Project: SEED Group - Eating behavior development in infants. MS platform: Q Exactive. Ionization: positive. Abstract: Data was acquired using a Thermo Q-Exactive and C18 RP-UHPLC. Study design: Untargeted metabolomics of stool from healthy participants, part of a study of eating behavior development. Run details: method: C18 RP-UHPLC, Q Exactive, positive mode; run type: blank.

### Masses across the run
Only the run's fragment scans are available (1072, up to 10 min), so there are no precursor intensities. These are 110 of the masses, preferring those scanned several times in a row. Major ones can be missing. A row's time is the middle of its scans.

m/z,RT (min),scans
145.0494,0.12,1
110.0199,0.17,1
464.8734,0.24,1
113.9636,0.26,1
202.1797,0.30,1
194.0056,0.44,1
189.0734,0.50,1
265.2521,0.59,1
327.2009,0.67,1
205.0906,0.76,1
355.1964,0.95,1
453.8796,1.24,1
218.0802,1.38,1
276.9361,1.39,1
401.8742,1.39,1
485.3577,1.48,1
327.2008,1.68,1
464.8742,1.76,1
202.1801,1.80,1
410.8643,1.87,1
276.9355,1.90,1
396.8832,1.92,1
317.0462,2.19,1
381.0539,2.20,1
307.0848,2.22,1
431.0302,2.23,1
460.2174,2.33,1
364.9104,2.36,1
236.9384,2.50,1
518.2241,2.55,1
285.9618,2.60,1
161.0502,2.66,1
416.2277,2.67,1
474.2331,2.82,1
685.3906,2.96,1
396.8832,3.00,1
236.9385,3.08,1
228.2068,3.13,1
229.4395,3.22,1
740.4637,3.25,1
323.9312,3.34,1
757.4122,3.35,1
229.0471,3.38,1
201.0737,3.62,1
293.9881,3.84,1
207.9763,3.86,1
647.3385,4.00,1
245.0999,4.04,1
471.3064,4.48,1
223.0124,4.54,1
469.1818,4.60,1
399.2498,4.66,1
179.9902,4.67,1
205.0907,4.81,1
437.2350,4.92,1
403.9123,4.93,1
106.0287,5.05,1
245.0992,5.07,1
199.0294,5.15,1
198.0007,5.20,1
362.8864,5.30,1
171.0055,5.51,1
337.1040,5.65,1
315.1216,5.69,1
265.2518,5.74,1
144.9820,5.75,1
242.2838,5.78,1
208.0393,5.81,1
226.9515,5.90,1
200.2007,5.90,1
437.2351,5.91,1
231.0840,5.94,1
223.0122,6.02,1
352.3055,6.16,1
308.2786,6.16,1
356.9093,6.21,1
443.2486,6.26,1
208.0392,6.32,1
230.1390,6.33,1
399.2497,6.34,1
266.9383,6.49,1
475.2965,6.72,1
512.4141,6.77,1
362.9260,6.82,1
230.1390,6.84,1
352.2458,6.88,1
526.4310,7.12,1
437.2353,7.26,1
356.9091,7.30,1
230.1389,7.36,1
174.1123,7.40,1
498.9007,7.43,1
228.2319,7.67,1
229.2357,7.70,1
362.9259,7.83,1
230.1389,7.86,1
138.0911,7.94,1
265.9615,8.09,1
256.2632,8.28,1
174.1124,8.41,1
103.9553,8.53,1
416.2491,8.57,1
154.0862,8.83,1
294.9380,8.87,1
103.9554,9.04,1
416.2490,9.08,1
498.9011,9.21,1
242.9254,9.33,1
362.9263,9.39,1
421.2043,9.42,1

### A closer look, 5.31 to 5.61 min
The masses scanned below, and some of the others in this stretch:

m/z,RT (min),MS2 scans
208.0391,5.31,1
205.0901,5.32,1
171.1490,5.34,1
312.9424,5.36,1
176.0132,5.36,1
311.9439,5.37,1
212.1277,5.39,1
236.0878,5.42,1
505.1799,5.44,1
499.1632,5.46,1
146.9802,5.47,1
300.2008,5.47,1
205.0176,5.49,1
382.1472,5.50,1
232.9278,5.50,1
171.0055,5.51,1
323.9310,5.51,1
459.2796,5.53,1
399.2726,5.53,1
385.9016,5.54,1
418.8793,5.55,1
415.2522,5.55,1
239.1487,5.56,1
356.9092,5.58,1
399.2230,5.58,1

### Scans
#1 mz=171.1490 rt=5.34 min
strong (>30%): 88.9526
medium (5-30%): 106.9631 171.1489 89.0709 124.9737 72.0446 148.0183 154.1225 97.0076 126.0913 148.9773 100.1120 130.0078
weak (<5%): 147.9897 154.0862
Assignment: Best ion formula, uncertain: C9H19N2O+. Much of the strong signal is not assigned to this ion.

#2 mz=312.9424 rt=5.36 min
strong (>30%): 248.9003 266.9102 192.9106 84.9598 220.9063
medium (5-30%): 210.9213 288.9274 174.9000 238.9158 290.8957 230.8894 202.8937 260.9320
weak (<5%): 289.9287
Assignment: Reads as inorganic or metal-containing ion. Confidence 0.80.

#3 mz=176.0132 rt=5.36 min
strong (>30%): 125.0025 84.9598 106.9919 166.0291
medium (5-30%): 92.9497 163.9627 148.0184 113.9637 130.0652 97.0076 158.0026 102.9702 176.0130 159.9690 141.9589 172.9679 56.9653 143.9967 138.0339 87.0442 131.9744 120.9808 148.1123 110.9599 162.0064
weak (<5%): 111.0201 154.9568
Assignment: Likely calcium adduct ion: CaC6H6N3O+. Confidence 0.90.

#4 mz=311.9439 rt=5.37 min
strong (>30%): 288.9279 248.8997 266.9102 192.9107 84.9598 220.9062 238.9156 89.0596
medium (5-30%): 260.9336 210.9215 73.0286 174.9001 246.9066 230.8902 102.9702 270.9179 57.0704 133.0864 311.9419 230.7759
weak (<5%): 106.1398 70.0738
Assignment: Reads as inorganic or metal-containing ion. Confidence 0.80.

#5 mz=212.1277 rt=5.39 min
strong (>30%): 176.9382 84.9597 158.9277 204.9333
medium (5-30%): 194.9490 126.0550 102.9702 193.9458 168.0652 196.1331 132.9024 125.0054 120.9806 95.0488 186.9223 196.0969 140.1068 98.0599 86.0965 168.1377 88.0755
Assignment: Best ion formula, uncertain: C11H18NO3+. A better scan would help confirm this. Much of the strong signal is not assigned to this ion.

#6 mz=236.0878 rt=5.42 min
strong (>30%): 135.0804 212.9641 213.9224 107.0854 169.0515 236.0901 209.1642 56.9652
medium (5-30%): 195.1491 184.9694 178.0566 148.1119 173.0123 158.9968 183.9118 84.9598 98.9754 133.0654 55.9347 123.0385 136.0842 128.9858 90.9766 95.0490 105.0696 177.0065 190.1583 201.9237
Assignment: Small ions: 135.0804 C9H11O+, 107.0854 C8H11+, 105.0696 C8H9+.

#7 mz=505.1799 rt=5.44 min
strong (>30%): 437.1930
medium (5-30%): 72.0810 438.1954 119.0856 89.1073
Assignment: Small ions: 119.0856 C9H11+, 89.1073 C4H13N2+, 72.0810 C4H10N+. Tentative formulas, best first: C24H29N2O10+ 0.15.

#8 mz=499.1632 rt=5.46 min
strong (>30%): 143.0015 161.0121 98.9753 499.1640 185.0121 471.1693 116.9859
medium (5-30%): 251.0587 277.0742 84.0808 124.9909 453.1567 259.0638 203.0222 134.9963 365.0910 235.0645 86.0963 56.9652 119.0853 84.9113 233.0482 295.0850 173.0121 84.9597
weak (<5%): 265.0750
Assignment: Losses from the precursor: CO to 471.1693, CH2O2 to 453.1567. Small ions: 119.0853 C9H11+, 86.0963 C5H12N+, 84.0808 C5H10N+. Often a marker: 84.0808 (lysine or pipecolate immonium); isomers are possible.

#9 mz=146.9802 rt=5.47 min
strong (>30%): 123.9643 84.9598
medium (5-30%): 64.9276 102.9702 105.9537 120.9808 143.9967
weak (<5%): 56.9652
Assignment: Reads as inorganic or metal-containing ion. Confidence 0.80.

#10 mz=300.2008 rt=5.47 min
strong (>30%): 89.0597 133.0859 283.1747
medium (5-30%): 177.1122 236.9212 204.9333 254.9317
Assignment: C12H26O7, seen as [M+NH4]+; assigned to Hexaethylene glycol, OCCOCCOCCOCCOCCOCCO. Confidence 0.92.
Structure candidates for C12H26O7 [M+NH4]+, most likely first:
- Hexaethylene glycol, OCCOCCOCCOCCOCCOCCO: 92%
- not listed: 8%
Peak formulas, by exact mass:
- 89.0597 C4H9O2+ (*CCOCCO)
- 133.0859 C6H13O3+ (*CCOCCOCCO)
- 283.1747 C12H27O7+ (NH3 lost)

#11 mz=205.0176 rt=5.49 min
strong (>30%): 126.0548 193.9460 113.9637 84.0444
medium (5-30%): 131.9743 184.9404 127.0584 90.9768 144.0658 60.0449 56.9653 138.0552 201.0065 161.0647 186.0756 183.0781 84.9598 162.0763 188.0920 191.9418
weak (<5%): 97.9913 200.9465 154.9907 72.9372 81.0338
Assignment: Unassigned.

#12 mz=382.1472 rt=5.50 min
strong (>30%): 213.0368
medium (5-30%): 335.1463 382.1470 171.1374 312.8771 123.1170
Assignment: Small ions: 123.1170 C9H15+. Tentative formulas, best first: C22H24NO3S+ 0.42; C16H25NNaO8+ 0.33.

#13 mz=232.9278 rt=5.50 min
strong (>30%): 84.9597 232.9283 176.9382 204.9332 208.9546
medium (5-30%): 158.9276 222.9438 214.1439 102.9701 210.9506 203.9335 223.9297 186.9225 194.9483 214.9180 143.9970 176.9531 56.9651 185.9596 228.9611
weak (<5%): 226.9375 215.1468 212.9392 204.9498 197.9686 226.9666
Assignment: Reads as inorganic or metal-containing ion. Confidence 0.80.

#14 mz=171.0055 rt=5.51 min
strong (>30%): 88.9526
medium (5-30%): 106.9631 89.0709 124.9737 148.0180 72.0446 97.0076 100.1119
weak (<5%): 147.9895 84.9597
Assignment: Unknown.

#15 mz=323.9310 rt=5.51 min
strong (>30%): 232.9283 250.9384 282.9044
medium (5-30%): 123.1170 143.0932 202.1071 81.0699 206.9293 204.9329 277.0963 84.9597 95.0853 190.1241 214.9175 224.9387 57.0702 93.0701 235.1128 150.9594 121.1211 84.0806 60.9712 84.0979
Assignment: Reads as inorganic or metal-containing ion. Confidence 0.80.

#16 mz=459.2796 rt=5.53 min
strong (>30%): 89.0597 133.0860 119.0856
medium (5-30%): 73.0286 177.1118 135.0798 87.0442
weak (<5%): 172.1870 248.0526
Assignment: [M+H]+ of C20H42O11, probably decaethylene glycol, OCCOCCOCCOCCOCCOCCOCCOCCOCCOCCO. Confidence 0.89.
Structure candidates for C20H42O11 [M+H]+, most likely first:
- decaethylene glycol, OCCOCCOCCOCCOCCOCCOCCOCCOCCOCCO: 89%
- not listed: 11%
Peak formulas, by exact mass:
- 73.0286 C3H5O2+
- 87.0442 C4H7O2+
- 89.0597 C4H9O2+ (*CCOCCO)
- 119.0856 C9H11+
- 133.0860 C6H13O3+ (*CCOCCOCCO)
- 135.0798 C9H11O+
- 177.1118 C8H17O4+ (*CCOCCOCCOCCO)

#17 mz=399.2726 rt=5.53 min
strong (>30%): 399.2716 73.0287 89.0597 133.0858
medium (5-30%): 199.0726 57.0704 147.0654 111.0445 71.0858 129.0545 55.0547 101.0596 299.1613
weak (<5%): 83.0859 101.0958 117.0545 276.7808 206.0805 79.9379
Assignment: Small ions: 133.0858 C6H13O3+, 129.0545 C6H9O3+, 117.0545 C5H9O3+, 111.0445 C6H7O2+, 101.0596 C5H9O2+, 89.0597 C4H9O2+, 83.0859 C6H11+, 73.0287 C3H5O2+, 71.0858 C5H11+, 57.0704 C4H9+, 55.0547 C4H7+. Often a marker: 133.0858 (polyethylene glycol unit), 89.0597 (polyethylene glycol unit); isomers are possible.

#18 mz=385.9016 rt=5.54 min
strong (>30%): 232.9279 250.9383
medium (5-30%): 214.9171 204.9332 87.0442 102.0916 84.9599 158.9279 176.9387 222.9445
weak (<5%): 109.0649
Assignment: Reads as inorganic or metal-containing ion. Confidence 0.80.

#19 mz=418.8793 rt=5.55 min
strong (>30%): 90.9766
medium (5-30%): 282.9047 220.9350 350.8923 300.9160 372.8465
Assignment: Reads as inorganic or metal-containing ion. Confidence 0.80.

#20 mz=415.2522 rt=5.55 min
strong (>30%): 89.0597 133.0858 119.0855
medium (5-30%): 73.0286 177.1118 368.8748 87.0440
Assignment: [M+H]+ of C18H38O10, probably Nonaethylene glycol, OCCOCCOCCOCCOCCOCCOCCOCCOCCO. Confidence 0.89.
Structure candidates for C18H38O10 [M+H]+, most likely first:
- Nonaethylene glycol, OCCOCCOCCOCCOCCOCCOCCOCCOCCO: 89%
- not listed: 11%
Peak formulas, by exact mass:
- 73.0286 C3H5O2+
- 87.0440 C4H7O2+
- 89.0597 C4H9O2+ (*CCOCCO)
- 119.0855 C9H11+
- 133.0858 C6H13O3+ (*CCOCCOCCO)
- 177.1118 C8H17O4+ (*CCOCCOCCOCCO)

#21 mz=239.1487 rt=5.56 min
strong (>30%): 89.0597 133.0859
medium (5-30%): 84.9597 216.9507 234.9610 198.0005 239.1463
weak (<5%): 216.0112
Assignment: [M+H]+ of C10H22O6, probably pentaethylene glycol, OCCOCCOCCOCCOCCO. Confidence 0.87. Class: Organooxygen compounds.
Structure candidates for C10H22O6 [M+H]+, most likely first:
- pentaethylene glycol, OCCOCCOCCOCCOCCO: 87%
- not listed: 13%
Peak formulas, by exact mass:
- 89.0597 C4H9O2+ (*CCOCCO)
- 133.0859 C6H13O3+ (*CCOCCOCCO)
- 239.1463 C10H23O6+ (precursor)

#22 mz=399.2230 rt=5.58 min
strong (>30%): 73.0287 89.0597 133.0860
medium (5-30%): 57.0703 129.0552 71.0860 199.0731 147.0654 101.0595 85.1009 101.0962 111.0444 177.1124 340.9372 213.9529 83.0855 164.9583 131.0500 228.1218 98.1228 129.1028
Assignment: Likely formula C17H34O10 ([M+H]+, ion C17H35O10+). Confidence 0.89.
Structure candidates for C17H34O10 [M+H]+, most likely first:
- O=COCCOCCOCCOCCOCCOCCOCCOCCO (in silico): 17%
- O=C(O)CCOCCOCCOCCOCCOCCOCCOCCO: 15%
- not listed: 68%
Peak formulas, by exact mass:
- 57.0703 C4H9+
- 71.0860 C5H11+
- 73.0287 C3H5O2+
- 83.0855 C6H11+
- 85.1009 C6H13+
- 89.0597 C4H9O2+
- 101.0595 C5H9O2+
- 101.0962 C6H13O+
- 111.0444 C6H7O2+
- 129.0552 C6H9O3+
- 131.0500 C9H7O+
- 133.0860 C6H13O3+
- 147.0654 C6H11O4+
- 177.1124 C8H17O4+

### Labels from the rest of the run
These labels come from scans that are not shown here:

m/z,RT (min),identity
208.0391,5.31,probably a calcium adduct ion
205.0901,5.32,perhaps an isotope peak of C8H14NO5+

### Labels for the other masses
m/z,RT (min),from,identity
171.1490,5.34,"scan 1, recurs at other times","tentatively C9H19N2O+ (the spectrum may be mixed) (perhaps background, or a peak's tail)"
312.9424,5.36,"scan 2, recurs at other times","probably an inorganic or metal-containing ion (perhaps background, or a peak's tail)"
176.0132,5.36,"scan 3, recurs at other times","probably a calcium adduct ion (perhaps background, or a peak's tail)"
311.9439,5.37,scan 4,probably an inorganic or metal-containing ion
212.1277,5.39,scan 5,tentatively C11H18NO3+ (the spectrum may be mixed)
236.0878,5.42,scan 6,unknown
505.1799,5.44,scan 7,unknown
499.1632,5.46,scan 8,unknown
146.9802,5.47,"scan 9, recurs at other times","probably an inorganic or metal-containing ion (perhaps background, or a peak's tail)"
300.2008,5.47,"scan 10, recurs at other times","Hexaethylene glycol, C12H26O7 [M+NH4]+, usually a lab contaminant (perhaps background, or a peak's tail)"
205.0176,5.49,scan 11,unknown
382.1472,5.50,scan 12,unknown
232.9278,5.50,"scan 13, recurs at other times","probably an inorganic or metal-containing ion (perhaps background, or a peak's tail)"
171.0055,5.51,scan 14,unknown
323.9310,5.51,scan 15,probably an inorganic or metal-containing ion
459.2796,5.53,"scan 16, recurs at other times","likely decaethylene glycol, C20H42O11 [M+H]+, usually a lab contaminant (perhaps background, or a peak's tail)"
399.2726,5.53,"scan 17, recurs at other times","unknown (perhaps background, or a peak's tail)"
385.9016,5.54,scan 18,probably an inorganic or metal-containing ion
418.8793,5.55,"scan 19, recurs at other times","probably an inorganic or metal-containing ion (perhaps background, or a peak's tail)"
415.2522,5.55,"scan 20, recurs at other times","likely Nonaethylene glycol, C18H38O10 [M+H]+, usually a lab contaminant (perhaps background, or a peak's tail)"
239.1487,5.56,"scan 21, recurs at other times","likely pentaethylene glycol, C10H22O6 [M+H]+, usually a lab contaminant (perhaps background, or a peak's tail)"
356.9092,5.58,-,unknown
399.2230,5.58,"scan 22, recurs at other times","probably C17H34O10 [M+H]+ (perhaps background, or a peak's tail)"